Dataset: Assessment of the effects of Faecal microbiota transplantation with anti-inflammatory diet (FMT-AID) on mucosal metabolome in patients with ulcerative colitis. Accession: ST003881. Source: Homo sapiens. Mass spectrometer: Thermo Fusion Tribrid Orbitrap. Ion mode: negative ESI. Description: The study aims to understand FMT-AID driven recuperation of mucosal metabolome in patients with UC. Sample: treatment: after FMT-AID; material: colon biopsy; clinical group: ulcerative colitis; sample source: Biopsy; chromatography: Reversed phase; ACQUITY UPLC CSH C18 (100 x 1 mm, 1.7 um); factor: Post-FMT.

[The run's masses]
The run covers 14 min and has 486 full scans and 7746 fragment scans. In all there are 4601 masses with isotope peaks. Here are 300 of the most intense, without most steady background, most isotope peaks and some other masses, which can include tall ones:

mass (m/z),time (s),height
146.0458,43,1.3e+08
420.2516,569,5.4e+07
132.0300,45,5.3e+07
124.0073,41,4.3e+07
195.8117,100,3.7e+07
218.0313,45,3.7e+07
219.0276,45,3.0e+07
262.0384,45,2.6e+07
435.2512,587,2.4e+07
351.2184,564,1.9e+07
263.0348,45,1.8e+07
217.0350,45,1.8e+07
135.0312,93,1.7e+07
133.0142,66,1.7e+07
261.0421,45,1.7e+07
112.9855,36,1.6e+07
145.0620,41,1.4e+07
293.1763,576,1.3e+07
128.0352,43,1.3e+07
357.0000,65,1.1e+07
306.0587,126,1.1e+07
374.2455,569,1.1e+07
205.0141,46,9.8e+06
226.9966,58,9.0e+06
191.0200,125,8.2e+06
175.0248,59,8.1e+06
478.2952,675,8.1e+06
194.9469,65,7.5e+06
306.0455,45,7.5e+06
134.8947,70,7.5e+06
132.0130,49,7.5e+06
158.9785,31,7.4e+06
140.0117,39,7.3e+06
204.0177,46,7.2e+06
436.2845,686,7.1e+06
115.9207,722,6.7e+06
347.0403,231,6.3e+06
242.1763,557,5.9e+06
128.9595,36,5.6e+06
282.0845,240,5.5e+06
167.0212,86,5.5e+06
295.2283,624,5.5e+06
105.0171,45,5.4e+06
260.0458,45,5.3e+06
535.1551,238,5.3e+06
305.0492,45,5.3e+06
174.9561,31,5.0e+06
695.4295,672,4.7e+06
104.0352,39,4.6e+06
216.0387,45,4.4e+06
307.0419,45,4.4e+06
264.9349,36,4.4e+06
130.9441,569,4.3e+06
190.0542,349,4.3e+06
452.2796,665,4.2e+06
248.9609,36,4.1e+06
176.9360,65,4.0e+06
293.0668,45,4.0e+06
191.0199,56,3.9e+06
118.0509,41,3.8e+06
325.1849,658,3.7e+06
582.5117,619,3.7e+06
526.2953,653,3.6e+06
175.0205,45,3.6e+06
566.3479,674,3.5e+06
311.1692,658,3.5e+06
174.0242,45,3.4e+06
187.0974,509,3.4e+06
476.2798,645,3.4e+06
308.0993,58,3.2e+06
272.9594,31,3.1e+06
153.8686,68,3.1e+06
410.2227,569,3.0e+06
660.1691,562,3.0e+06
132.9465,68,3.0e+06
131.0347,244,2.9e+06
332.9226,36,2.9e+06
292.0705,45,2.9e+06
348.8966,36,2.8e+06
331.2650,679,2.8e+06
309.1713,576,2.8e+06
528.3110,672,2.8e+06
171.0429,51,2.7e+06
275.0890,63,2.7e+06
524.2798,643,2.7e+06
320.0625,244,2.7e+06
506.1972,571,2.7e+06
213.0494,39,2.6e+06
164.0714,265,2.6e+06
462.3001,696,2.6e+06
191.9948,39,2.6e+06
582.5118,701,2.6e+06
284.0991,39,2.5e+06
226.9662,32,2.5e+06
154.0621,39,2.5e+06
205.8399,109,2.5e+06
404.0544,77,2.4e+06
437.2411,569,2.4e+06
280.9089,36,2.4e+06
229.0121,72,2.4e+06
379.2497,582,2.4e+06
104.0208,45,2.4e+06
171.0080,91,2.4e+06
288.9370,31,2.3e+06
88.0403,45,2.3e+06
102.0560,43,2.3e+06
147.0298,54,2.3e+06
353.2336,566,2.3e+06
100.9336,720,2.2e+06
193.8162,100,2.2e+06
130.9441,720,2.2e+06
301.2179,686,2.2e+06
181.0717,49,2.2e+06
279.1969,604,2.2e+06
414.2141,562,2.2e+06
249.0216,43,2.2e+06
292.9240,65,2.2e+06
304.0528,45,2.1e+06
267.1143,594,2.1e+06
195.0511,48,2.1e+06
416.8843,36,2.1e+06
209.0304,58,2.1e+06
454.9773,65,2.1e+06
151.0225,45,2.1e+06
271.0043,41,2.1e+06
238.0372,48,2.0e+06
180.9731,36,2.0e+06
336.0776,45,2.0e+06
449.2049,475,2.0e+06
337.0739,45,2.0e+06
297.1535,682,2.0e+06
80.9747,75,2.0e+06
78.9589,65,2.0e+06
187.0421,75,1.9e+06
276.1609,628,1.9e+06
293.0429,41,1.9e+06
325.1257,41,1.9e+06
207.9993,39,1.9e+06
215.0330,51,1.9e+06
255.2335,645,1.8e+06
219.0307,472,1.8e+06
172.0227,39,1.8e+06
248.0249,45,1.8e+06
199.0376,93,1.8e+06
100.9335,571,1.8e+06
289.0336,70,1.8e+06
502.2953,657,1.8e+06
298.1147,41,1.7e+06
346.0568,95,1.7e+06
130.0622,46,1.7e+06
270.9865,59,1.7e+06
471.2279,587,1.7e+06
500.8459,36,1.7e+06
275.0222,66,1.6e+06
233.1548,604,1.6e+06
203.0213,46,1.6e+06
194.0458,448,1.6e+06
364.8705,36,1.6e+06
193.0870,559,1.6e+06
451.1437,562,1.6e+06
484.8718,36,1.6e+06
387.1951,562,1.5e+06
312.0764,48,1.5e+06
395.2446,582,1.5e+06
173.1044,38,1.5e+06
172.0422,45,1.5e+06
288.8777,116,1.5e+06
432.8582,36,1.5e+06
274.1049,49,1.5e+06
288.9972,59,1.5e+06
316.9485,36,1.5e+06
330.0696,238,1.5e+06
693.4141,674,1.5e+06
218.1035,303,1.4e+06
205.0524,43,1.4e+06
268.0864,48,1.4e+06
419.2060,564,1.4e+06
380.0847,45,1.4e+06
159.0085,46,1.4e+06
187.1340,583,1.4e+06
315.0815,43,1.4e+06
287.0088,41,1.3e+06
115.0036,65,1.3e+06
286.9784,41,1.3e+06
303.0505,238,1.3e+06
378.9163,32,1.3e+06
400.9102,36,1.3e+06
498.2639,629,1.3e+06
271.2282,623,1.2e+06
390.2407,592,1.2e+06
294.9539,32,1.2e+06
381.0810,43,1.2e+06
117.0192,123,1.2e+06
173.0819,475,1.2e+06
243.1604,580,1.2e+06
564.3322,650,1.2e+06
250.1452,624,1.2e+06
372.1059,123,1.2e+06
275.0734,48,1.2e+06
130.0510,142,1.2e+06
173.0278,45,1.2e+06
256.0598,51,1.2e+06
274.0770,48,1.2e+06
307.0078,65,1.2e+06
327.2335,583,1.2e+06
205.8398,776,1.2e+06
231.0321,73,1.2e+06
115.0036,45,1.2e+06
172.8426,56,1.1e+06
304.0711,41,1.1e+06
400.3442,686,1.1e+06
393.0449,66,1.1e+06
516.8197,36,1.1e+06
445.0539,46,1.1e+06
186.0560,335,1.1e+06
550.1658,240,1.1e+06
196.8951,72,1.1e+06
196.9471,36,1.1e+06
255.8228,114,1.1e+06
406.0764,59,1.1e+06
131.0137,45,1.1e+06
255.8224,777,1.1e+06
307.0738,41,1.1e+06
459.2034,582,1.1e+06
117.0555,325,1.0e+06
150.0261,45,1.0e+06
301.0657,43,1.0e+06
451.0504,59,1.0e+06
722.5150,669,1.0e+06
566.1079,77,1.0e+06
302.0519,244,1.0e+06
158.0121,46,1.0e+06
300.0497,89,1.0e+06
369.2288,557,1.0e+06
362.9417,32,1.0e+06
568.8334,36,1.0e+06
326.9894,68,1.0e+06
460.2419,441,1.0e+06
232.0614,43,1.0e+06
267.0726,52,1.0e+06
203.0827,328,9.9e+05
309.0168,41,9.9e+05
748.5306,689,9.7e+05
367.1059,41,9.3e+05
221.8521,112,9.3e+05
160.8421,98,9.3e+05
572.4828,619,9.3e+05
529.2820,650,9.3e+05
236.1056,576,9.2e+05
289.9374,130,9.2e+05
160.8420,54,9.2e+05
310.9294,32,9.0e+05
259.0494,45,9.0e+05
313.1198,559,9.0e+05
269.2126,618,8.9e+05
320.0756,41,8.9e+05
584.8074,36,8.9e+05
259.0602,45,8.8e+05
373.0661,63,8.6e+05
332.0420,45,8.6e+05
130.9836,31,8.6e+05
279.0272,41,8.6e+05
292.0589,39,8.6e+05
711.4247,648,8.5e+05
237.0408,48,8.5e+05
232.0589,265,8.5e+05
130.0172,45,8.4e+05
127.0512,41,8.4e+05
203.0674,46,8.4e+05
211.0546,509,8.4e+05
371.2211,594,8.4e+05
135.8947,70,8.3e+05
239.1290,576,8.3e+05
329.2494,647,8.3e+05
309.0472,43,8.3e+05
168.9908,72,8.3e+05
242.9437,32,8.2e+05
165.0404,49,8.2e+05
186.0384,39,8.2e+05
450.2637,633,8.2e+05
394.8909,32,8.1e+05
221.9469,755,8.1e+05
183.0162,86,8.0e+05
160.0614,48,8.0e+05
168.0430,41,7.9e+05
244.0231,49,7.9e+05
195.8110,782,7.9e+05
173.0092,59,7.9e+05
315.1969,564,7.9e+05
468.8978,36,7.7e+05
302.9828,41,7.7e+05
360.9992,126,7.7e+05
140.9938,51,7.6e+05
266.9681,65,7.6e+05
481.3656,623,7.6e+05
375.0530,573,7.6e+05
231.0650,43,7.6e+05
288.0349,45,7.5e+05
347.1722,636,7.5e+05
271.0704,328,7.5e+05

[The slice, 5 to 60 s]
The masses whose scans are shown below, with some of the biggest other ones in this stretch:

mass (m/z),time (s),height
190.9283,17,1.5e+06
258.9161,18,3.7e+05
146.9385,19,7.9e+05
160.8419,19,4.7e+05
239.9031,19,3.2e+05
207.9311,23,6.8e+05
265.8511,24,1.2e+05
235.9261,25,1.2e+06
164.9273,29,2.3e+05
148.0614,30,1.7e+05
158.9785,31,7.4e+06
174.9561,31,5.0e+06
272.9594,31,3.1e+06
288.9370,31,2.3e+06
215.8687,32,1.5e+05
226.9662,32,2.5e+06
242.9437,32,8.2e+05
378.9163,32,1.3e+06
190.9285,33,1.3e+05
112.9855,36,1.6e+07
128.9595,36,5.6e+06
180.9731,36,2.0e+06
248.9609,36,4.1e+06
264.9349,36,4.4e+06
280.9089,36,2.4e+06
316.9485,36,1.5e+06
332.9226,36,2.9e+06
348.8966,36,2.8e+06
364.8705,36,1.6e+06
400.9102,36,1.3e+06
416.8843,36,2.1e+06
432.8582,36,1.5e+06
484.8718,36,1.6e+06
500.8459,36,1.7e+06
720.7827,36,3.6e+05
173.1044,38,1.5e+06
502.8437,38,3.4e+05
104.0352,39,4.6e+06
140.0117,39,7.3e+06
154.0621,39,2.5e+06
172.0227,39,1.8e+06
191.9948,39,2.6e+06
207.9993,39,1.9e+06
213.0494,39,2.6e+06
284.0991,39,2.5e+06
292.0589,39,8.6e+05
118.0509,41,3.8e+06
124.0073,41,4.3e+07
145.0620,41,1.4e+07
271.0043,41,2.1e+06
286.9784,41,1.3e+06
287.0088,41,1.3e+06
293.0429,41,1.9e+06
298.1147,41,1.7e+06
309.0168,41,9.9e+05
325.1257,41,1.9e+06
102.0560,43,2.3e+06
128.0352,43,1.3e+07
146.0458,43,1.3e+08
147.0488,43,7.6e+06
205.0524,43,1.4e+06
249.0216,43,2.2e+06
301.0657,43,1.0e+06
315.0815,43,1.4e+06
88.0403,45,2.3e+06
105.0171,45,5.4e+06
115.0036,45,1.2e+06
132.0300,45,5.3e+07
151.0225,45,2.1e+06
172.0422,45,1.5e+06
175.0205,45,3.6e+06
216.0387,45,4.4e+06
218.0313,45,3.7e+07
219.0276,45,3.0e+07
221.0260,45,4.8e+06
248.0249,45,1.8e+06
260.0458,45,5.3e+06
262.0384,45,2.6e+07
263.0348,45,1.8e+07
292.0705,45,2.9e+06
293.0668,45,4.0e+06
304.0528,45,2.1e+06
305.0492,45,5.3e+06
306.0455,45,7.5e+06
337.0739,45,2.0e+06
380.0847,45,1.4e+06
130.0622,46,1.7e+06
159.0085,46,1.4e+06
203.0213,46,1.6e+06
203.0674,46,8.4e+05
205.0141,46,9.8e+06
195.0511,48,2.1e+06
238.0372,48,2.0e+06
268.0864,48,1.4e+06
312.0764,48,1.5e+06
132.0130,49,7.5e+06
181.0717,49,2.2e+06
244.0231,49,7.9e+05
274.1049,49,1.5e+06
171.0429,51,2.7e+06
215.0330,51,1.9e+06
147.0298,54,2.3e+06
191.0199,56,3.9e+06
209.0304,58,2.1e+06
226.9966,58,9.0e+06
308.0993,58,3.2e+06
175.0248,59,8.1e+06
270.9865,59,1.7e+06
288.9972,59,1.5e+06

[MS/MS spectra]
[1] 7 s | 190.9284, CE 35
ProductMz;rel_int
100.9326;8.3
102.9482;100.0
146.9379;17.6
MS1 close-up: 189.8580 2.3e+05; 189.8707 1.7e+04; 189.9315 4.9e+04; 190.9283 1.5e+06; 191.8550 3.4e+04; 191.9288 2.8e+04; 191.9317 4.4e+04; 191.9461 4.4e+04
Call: Likely inorganic or metal-containing ion. (p = 0.80)

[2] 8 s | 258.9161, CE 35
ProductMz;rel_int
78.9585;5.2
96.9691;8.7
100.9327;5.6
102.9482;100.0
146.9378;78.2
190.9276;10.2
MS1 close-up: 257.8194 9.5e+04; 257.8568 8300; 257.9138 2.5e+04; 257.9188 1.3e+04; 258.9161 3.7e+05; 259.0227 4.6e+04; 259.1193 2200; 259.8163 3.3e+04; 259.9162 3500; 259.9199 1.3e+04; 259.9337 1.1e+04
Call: Likely inorganic or metal-containing ion. (p = 0.80)

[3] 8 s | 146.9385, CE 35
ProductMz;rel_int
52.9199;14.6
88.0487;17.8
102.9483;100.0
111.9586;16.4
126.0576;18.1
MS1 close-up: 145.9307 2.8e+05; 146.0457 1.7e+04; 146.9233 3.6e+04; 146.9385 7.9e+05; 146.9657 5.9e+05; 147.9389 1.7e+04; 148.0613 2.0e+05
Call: Likely inorganic or metal-containing ion. (p = 0.65)

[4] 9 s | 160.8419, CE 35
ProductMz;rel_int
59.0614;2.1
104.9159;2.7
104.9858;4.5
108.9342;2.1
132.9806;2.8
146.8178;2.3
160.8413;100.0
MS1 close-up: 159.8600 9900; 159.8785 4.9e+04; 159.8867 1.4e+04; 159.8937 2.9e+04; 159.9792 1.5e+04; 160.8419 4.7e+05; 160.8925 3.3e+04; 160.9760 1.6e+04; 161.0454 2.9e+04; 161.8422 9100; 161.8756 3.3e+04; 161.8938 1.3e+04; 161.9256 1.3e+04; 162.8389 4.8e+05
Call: Likely inorganic or metal-containing ion. A better scan would help confirm this. (p = 0.78)

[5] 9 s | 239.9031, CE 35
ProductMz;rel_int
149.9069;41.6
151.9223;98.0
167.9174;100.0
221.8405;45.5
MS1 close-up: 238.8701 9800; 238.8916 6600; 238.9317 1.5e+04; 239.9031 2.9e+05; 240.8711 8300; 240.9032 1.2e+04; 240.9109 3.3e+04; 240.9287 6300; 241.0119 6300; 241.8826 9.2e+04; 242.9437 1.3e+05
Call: Likely inorganic or metal-containing ion. (p = 0.80)

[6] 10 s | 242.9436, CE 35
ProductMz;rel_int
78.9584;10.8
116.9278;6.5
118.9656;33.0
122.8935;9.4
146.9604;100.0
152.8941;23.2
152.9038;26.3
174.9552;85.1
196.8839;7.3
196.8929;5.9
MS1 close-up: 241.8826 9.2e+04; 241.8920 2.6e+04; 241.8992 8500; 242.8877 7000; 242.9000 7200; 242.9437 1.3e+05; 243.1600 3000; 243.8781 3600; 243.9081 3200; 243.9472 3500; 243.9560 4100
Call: Likely inorganic or metal-containing ion. (p = 0.80)

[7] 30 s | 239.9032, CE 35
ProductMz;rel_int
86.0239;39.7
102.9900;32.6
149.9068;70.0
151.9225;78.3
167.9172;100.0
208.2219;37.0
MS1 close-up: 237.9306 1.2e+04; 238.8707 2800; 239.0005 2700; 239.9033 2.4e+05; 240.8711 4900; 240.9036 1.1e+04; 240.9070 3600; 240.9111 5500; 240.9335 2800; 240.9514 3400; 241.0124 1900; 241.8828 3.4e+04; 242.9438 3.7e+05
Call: Probably not a sample metabolite as such: iron adduct ion, FeC3H4O7S-. (p = 0.80)

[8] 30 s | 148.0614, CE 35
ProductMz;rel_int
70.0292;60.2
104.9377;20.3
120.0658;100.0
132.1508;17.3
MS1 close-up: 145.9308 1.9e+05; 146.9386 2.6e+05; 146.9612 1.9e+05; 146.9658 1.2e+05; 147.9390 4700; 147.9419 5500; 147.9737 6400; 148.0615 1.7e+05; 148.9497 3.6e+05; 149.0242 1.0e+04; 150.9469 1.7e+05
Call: Precursor loses CO to 120.0658. Assigned product ions: 120.0658 C4H10NO3-, 70.0292 C3H4NO-. Best ion formula, uncertain: C5H10NO4-. (p = 0.59)

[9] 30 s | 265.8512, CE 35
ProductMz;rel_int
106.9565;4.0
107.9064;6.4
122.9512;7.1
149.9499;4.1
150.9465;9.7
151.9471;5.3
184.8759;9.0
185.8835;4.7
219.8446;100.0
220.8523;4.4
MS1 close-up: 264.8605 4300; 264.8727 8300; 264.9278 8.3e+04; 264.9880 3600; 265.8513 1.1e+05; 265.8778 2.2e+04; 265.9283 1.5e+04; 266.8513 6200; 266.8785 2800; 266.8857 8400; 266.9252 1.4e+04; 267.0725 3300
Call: Likely inorganic or metal-containing ion. (p = 0.80)

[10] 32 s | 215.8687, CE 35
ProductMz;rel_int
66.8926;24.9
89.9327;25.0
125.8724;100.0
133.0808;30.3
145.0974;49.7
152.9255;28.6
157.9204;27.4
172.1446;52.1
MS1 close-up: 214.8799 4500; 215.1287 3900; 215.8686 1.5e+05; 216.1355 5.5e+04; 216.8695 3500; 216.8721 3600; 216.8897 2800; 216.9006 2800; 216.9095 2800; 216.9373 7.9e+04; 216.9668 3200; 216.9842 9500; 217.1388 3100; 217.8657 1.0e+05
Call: Likely inorganic or metal-containing ion. A better scan would help confirm this. (p = 0.78)

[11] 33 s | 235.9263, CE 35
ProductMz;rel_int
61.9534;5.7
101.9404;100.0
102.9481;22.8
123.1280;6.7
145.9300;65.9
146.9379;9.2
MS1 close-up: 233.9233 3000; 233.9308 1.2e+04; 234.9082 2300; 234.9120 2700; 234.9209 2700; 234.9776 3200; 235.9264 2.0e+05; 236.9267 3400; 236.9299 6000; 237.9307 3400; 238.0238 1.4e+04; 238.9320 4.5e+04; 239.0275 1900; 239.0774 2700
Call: Likely inorganic or metal-containing ion. (p = 0.80)

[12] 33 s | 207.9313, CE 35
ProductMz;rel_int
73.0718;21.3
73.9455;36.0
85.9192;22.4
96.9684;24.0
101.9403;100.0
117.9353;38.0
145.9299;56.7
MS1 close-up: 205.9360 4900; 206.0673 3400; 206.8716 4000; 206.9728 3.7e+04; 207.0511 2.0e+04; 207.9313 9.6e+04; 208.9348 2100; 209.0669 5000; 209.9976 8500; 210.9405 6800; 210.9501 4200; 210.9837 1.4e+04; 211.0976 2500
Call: Likely inorganic or metal-containing ion. (p = 0.80)

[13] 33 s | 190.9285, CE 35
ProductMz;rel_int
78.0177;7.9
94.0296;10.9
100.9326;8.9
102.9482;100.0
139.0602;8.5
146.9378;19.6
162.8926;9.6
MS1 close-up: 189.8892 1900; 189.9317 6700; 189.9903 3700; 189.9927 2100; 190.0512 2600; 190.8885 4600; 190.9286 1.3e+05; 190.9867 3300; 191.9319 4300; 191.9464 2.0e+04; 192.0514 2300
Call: Likely inorganic or metal-containing ion. (p = 0.80)

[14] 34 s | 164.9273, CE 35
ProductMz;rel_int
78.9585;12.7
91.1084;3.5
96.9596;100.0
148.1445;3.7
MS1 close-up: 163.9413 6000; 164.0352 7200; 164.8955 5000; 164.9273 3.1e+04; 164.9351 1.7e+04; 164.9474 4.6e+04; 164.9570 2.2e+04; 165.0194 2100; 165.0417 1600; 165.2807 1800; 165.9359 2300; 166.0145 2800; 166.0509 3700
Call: Likely inorganic or metal-containing ion. (p = 0.65) The spectrum may be mixed.

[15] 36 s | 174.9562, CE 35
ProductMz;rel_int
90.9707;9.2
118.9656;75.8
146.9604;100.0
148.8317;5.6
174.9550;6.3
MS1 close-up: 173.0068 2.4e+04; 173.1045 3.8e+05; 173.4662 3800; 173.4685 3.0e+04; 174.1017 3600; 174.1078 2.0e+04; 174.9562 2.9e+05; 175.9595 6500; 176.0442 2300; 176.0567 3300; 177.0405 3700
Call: Probably not a sample metabolite as such: calcium adduct ion, CaC3H3O6-. (p = 0.89)

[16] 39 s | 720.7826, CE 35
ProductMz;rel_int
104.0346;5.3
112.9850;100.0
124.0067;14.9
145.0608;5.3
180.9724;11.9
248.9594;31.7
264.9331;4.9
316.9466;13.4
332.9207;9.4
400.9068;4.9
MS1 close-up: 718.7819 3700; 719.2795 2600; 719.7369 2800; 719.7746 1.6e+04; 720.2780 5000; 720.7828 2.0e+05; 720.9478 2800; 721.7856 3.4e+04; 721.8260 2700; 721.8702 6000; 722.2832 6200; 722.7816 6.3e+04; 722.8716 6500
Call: No confident formula. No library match.

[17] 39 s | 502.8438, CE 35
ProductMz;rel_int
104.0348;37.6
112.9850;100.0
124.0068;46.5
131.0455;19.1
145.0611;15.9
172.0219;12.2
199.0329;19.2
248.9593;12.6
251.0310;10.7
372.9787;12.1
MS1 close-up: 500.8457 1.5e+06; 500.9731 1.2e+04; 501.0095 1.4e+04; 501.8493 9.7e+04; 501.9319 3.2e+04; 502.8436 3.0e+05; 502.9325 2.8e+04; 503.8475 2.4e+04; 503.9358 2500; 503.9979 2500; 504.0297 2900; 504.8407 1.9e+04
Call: No confident formula. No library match.

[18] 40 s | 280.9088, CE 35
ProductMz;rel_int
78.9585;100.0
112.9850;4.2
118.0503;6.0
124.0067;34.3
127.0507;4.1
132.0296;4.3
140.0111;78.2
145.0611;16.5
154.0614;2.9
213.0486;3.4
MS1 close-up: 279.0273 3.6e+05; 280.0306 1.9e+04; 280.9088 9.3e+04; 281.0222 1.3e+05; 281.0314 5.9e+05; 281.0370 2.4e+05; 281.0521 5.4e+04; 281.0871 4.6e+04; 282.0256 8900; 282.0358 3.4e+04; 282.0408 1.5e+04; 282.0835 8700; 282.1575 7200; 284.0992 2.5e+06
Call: Probably not a sample metabolite as such: salt cluster ion, C4H4O8NaK2-. A better scan would help confirm this. (p = 0.92) The spectrum may be mixed.

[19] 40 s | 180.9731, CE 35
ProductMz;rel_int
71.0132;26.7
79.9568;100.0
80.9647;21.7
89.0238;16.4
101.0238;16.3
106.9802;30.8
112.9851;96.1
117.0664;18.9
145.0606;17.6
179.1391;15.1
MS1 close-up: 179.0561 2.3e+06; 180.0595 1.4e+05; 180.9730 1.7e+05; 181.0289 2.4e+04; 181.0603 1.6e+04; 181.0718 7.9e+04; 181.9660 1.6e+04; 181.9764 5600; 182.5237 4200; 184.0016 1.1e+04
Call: Likely inorganic or metal-containing ion. (p = 0.80)

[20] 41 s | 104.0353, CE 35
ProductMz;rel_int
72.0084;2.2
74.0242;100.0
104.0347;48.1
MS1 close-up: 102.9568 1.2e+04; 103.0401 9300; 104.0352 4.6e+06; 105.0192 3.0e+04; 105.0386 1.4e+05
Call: Precursor loses CH2O to 74.0242. Best structure, with high confidence: SERINE, NC(CO)C(=O)O (C3H7NO3, [M-H]-). (p = 0.91).
Structure candidates for C3H7NO3 [M-H]-, most likely first:
  SERINE, NC(CO)C(=O)O 91%
  none of these 9%

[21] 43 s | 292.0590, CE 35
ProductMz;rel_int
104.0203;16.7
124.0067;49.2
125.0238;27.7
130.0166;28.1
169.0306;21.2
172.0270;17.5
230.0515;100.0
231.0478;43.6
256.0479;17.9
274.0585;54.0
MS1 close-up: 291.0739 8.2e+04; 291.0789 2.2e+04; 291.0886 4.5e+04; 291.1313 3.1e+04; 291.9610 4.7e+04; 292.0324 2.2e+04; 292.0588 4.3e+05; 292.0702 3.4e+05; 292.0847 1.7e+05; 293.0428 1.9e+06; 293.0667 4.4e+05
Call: No confident formula. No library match. The spectrum may be mixed.

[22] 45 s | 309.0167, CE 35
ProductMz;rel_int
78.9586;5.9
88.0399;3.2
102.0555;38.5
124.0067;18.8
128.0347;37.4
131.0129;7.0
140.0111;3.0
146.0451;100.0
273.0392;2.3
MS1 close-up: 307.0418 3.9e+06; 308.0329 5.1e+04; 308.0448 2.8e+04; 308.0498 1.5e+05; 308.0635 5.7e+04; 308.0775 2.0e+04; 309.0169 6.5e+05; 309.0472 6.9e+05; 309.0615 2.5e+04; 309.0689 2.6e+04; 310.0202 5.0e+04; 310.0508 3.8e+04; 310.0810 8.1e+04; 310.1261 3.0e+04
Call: No confident formula. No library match. The spectrum may be mixed.

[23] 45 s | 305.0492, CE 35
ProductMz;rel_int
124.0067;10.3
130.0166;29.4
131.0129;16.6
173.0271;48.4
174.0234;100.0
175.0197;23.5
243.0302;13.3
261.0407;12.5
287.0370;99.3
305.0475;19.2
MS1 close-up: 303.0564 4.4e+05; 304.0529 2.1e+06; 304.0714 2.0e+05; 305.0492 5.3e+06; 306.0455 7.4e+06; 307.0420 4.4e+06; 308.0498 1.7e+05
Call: Precursor loses H2O to 287.0370. Ranked ion formulas (unconfirmed): C14H11FN2O3P-, score 0.42. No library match.

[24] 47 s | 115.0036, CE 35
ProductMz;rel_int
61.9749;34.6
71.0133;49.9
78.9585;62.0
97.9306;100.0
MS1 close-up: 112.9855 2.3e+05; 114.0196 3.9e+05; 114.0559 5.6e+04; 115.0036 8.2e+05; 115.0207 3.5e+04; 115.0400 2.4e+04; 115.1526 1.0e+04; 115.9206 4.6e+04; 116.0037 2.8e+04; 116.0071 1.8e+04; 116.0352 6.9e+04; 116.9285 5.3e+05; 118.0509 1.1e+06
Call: Precursor loses CO2 to 71.0133. Best ion formula, uncertain: C4H3O4-. May be an in-source fragment. Some main peaks are unassigned, so the spectrum may be mixed.

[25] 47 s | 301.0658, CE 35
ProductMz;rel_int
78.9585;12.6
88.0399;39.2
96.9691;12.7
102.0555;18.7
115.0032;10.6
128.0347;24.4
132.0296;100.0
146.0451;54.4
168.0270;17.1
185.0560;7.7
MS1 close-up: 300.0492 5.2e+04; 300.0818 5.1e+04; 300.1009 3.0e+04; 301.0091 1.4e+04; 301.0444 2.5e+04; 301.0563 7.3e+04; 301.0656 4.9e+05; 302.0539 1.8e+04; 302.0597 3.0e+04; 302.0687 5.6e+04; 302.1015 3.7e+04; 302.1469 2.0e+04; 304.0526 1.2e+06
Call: Ion C9H14N2NaO8-, likely [M-H+HCOONa]- of C8H14N2O6; structure open. (p = 0.83) Likely class: Carboxylic acids and derivatives. Another ion of the same compound would help confirm this.

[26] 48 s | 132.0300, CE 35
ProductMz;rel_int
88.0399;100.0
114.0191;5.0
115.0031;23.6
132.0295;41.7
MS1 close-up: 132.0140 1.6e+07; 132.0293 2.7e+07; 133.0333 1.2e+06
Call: Precursor loses NH3 to 115.0031, CO2 to 88.0399. Fragment formulas: 115.0031 C4H3O4-, 88.0399 C3H6NO2-. [M-H]- of C4H7NO4; best candidate, uncertain: Aspartic acid, NC(CC(=O)O)C(=O)O. (p = 0.55). Likely class: Carboxylic acids and derivatives.
Structure candidates for C4H7NO4 [M-H]-, most likely first:
  Aspartic acid, NC(CC(=O)O)C(=O)O 55%
  none of these 45%

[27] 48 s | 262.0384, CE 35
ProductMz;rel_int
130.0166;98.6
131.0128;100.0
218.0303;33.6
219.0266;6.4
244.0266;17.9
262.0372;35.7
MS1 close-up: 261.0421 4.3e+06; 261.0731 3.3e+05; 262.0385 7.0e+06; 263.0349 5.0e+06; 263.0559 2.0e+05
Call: Likely metal adduct ion. (p = 0.60)

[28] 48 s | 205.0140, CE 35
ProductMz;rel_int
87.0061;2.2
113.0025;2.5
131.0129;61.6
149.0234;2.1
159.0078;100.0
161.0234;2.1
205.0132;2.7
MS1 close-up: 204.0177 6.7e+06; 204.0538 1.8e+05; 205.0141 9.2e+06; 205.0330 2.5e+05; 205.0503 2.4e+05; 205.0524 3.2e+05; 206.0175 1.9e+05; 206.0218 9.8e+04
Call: Likely inorganic or metal-containing ion. A better scan would help confirm this. (p = 0.78)

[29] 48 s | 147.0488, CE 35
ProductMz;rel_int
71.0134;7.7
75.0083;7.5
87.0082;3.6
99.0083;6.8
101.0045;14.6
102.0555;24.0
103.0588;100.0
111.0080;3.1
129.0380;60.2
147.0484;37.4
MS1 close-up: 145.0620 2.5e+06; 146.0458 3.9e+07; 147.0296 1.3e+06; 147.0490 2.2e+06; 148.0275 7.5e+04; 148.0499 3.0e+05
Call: Precursor loses H2O to 129.0380, CO2 to 103.0588. Composition C5H8NO4-; not identified further. What was isolated is the M+1 isotope of that ion.

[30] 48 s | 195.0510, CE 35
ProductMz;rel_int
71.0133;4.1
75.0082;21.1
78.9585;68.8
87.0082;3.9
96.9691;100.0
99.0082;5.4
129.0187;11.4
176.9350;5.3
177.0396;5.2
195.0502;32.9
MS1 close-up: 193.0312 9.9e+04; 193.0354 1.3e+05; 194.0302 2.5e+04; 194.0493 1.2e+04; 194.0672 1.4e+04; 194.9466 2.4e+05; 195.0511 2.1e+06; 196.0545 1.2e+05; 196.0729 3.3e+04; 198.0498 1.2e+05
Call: Peaks explained: 129.0187 C5H5O4-, 99.0082 C4H3O3-, 75.0082 C2H3O3-. Composition C6H11O7-; not identified further. Some main peaks are unassigned, so the spectrum may be mixed.

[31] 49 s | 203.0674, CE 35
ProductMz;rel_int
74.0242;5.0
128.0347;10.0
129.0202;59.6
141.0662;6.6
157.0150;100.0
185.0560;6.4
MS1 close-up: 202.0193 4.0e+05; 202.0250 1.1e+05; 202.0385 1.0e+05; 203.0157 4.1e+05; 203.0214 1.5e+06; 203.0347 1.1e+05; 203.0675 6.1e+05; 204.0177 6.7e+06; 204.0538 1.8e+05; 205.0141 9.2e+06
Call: Composition C7H11N2O5-; not identified further. A better scan would help confirm this. The spectrum may be mixed.

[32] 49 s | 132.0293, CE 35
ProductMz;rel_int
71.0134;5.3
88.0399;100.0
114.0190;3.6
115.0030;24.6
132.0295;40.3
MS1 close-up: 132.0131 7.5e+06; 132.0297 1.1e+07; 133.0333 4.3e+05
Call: Precursor loses NH3 to 115.0030, CO2 to 88.0399. Assigned product ions: 115.0030 C4H3O4-, 88.0399 C3H6NO2-. [M-H]- of C4H7NO4; best candidate, uncertain: Aspartic acid, NC(CC(=O)O)C(=O)O. (p = 0.55). Likely class: Carboxylic acids and derivatives.
Structure candidates for C4H7NO4 [M-H]-, most likely first:
  Aspartic acid, NC(CC(=O)O)C(=O)O 55%
  none of these 45%

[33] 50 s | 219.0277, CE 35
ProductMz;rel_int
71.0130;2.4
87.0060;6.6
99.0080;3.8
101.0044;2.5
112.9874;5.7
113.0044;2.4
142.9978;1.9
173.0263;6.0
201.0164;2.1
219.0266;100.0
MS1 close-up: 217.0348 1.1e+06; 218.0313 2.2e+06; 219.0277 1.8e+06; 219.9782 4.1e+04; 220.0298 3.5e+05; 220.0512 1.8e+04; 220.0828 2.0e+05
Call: Precursor loses H2O to 201.0164. No confident formula. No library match.

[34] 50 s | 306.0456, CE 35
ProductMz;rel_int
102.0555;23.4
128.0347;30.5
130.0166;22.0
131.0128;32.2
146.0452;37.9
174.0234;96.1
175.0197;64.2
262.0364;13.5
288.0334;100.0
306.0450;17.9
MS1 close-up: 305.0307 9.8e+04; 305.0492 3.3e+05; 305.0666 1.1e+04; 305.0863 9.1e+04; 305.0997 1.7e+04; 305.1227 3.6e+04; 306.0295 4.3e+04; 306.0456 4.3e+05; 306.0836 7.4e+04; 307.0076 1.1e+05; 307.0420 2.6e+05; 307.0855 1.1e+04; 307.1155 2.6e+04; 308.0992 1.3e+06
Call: Precursor loses H2O to 288.0334. No confident formula. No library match.

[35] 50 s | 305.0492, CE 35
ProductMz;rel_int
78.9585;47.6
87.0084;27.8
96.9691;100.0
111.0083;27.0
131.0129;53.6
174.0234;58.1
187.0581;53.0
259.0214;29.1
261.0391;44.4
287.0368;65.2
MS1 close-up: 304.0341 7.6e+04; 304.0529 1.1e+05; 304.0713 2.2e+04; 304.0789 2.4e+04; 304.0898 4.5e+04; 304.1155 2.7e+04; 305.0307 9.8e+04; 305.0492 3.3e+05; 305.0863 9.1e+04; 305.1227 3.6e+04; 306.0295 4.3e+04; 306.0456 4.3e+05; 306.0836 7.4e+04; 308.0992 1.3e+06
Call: Precursor loses H2O to 287.0368. No confident formula. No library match.

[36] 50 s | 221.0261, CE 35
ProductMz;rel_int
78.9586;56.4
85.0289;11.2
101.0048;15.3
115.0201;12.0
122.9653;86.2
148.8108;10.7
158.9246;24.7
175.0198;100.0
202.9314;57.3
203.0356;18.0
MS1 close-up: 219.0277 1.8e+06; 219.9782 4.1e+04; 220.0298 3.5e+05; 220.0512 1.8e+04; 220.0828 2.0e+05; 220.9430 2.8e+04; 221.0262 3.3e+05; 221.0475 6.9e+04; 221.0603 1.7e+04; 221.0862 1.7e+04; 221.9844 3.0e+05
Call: Precursor loses CH2O2 to 175.0198. No confident formula. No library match.

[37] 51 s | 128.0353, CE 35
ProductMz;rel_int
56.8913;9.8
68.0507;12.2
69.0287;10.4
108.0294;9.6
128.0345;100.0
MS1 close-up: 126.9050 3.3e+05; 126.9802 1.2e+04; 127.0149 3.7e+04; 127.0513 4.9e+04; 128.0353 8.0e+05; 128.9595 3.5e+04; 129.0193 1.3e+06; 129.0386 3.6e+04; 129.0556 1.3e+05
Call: Best ion formula, uncertain: C5H6NO3-. May be an in-source fragment.

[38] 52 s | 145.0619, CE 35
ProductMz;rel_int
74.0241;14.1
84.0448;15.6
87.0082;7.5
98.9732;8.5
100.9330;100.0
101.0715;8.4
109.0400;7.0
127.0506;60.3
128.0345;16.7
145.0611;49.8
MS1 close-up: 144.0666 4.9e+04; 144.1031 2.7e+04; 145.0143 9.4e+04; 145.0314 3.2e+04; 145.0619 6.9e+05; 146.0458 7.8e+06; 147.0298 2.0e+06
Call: Precursor loses NH3 to 128.0345, H2O to 127.0506. Fragments: 128.0345 C5H6NO3-, 127.0506 C5H7N2O2-, 84.0448 C4H6NO-, 74.0241 C2H4NO2-. Composition C5H9N2O3-; not identified further. (p = 1.00) Likely class: Carboxylic acids and derivatives.

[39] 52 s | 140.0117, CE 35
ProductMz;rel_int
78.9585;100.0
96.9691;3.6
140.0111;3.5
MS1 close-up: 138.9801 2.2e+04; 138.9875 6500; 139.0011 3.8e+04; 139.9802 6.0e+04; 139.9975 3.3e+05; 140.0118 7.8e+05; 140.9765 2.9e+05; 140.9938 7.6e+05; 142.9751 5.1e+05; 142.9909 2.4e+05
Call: Comes out with scan 20, and the two masses fit one molecule, C3H7NO3, as [M-H]- there and [M+Cl]- here. Going by this scan only: Likely Ethanolamine phosphate, NCCOP(=O)(O)O (C2H8NO4P, [M-H]-). (p = 0.85). Likely class: Organic phosphoric acids and derivatives.
Structure candidates for C2H8NO4P [M-H]-, most likely first:
  Ethanolamine phosphate, NCCOP(=O)(O)O 85%
  none of these 15%

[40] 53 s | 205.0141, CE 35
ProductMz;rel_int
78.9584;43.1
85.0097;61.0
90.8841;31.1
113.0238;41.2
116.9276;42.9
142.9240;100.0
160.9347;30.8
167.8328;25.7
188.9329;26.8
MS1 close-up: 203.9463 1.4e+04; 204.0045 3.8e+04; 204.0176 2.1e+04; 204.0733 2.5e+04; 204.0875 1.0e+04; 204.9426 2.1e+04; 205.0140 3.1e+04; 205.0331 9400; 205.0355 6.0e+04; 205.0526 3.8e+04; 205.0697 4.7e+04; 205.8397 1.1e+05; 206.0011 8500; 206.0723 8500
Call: Likely inorganic or metal-containing ion. (p = 0.80) The spectrum may be mixed.

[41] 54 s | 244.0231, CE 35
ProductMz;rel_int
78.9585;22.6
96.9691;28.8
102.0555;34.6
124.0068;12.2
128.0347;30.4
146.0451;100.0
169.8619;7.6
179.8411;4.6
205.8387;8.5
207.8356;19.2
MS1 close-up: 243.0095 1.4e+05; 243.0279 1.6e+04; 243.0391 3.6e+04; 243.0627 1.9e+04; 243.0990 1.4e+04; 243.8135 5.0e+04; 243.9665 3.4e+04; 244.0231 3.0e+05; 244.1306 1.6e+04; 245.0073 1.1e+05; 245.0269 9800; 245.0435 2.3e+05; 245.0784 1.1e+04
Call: Precursor loses H3PO4 to 146.0451. Peaks explained: 146.0451 C5H8NO4-, 128.0347 C5H6NO3-, 102.0555 C4H8NO2-. Best ion formula, uncertain: C5H11NO8P-. (p = 0.72) Likely class: Carboxylic acids and derivatives.

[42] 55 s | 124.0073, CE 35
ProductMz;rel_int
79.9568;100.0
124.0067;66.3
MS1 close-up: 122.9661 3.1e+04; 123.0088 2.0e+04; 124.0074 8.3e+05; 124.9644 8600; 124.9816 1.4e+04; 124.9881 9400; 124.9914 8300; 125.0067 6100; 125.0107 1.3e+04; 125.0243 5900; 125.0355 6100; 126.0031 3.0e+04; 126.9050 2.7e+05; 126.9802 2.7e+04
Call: [M-H]- of C2H7NO3S; best candidate, uncertain: Taurine, NCCS(=O)(=O)O. A better scan would help confirm this. (p = 0.53).
Structure candidates for C2H7NO3S [M-H]-, most likely first:
  Taurine, NCCS(=O)(=O)O 53%
  dimethylsulfamic acid, CN(C)S(=O)(=O)O 3%
  none of these 44%

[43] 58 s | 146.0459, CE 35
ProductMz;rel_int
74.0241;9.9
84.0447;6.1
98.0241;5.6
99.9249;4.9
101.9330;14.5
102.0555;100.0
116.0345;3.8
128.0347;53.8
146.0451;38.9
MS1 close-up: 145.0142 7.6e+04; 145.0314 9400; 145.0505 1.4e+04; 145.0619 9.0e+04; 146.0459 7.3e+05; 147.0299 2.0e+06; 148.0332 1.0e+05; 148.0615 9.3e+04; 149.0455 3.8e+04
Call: Precursor loses H2O to 128.0347, CO2 to 102.0555. [M-H]- of C5H9NO4; best candidate, uncertain: glutamic acid, NC(CCC(=O)O)C(=O)O. A better scan would help confirm this. (p = 0.57).
Structure candidates for C5H9NO4 [M-H]-, most likely first:
  glutamic acid, NC(CCC(=O)O)C(=O)O 57%
  3-(Carboxymethylamino)propanoic acid, O=C(O)CCNCC(=O)O 7%
  N-lactoyl-Glycine, CC(O)C(=O)NCC(=O)O 5%
  none of these 31%

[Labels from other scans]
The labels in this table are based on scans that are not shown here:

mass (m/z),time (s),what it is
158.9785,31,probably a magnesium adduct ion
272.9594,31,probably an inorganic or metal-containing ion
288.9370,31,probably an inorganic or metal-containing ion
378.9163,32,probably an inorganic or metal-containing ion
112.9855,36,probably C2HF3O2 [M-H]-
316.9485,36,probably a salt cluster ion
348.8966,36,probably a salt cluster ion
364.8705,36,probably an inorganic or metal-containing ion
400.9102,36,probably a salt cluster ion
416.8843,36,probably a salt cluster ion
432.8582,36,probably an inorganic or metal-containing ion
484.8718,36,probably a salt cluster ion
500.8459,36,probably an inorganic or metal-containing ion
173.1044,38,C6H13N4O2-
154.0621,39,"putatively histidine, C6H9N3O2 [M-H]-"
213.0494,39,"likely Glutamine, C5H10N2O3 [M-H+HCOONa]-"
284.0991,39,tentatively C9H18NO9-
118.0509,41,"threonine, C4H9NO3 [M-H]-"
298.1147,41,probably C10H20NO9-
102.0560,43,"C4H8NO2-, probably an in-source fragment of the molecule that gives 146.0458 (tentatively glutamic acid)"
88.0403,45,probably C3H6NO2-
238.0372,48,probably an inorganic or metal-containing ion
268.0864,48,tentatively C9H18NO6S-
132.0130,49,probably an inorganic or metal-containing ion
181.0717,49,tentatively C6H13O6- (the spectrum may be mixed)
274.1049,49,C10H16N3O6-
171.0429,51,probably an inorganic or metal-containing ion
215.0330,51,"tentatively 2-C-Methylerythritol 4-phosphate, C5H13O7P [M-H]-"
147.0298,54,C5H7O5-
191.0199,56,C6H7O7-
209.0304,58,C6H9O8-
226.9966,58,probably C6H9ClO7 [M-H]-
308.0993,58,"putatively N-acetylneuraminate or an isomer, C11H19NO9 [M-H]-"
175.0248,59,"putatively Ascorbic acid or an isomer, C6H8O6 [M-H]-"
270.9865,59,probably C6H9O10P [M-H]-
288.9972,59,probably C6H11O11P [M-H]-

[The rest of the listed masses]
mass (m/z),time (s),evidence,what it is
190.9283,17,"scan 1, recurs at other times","probably an inorganic or metal-containing ion (perhaps background, or a peak's tail)"
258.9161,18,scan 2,probably an inorganic or metal-containing ion
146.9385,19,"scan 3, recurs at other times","probably an inorganic or metal-containing ion (perhaps background, or a peak's tail)"
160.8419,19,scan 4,probably an inorganic or metal-containing ion
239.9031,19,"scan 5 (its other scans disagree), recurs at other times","probably an inorganic or metal-containing ion (perhaps background, or a peak's tail)"
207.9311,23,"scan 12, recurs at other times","probably an inorganic or metal-containing ion (perhaps background, or a peak's tail)"
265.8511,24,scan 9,probably an inorganic or metal-containing ion
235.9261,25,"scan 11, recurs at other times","probably an inorganic or metal-containing ion (perhaps background, or a peak's tail)"
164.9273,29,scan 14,probably an inorganic or metal-containing ion
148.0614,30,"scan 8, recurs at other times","tentatively C5H10NO4- (perhaps background, or a peak's tail)"
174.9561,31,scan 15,probably a calcium adduct ion
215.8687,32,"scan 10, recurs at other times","probably an inorganic or metal-containing ion (perhaps background, or a peak's tail)"
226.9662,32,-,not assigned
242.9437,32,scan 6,probably an inorganic or metal-containing ion
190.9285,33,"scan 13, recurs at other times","probably an inorganic or metal-containing ion (perhaps background, or a peak's tail)"
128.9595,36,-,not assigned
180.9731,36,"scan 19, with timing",probably [M-H+HCOONa]- of the molecule that gives 112.9855 (C2HF3O2)
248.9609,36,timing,probably [2M+Na-2H]- of the molecule that gives 112.9855 (C2HF3O2)
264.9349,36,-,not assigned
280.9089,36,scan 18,probably a salt cluster ion
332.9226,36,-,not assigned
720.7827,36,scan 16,not assigned
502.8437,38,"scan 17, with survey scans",probably an isotope peak of 500.8459
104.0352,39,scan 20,"SERINE, C3H7NO3 [M-H]-"
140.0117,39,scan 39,"likely Ethanolamine phosphate, C2H8NO4P [M-H]-"
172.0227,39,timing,probably [M-H+HCOONa]- of the molecule that gives 104.0352 (SERINE)
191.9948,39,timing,probably [M-H+HCOONa]- of the molecule that gives 124.0073 (tentatively Taurine)
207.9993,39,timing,probably [M-H+HCOONa]- of the molecule that gives 140.0117 (likely Ethanolamine phosphate)
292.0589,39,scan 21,not assigned
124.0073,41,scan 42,"tentatively Taurine, C2H7NO3S [M-H]-"
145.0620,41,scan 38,C5H9N2O3-
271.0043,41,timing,probably [2M+Na-2H]- of the molecule that gives 124.0073 (tentatively Taurine)
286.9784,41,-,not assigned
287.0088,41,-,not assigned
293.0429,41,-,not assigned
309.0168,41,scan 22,not assigned
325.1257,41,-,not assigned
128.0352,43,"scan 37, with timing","C5H6NO3-, probably an in-source fragment of the molecule that gives 146.0458 (tentatively glutamic acid)"
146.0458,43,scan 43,"tentatively glutamic acid, C5H9NO4 [M-H]-"
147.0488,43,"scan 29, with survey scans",probably an isotope peak of 146.0458
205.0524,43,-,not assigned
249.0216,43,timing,probably [2M-H]- of the molecule that gives 124.0073 (tentatively Taurine)
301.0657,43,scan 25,probably C8H14N2O6 [M-H+HCOONa]-
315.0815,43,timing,probably [2M+Na-2H]- of the molecule that gives 146.0458 (tentatively glutamic acid)
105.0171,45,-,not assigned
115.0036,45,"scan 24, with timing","C4H3O4-, probably an in-source fragment of the molecule that gives 301.0657 (C8H14N2O6)"
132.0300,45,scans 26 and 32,"tentatively Aspartic acid, C4H7NO4 [M-H]-"
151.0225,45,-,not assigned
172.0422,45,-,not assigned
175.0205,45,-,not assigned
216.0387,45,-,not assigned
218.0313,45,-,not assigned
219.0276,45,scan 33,not assigned
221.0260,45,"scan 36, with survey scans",probably an isotope peak of 219.0276
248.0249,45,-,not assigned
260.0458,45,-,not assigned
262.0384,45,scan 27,probably a metal adduct ion
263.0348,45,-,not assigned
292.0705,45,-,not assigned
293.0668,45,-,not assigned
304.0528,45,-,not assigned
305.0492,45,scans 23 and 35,not assigned
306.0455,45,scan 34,not assigned
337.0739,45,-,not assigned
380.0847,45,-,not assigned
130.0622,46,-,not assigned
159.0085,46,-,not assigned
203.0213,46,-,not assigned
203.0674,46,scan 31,probably C7H11N2O5- (the spectrum may be mixed)
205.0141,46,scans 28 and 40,probably an inorganic or metal-containing ion
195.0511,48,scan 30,probably C6H11O7- (the spectrum may be mixed)
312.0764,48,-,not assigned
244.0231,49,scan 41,tentatively C5H11NO8P-

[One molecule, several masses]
- At 36 s, 3 masses probably come from one molecule, C2HF3O2: 112.9855 [M-H]-, 180.9731 [M-H+HCOONa]- and 248.9609 [2M+Na-2H]-.
- At 39 s, 2 masses probably come from one molecule, likely Ethanolamine phosphate (C2H8NO4P): 140.0117 [M-H]- and 207.9993 [M-H+HCOONa]-.
- At 39 s, 2 masses probably come from one molecule, SERINE (C3H7NO3): 104.0352 [M-H]- and 172.0227 [M-H+HCOONa]-.
- At 41 s, 4 masses probably come from one molecule, tentatively Taurine (C2H7NO3S): 124.0073 [M-H]-, 191.9948 [M-H+HCOONa]-, 249.0216 [2M-H]- and 271.0043 [2M+Na-2H]-.
- At 43 s, 4 masses probably come from one molecule, tentatively glutamic acid (C5H9NO4): 146.0458 [M-H]-, 315.0815 [2M+Na-2H]-, 102.0560 fragment and 128.0352 fragment.
- At 43 s, 2 masses probably come from one molecule, C8H14N2O6: 301.0657 [M-H+HCOONa]- and 115.0036 fragment.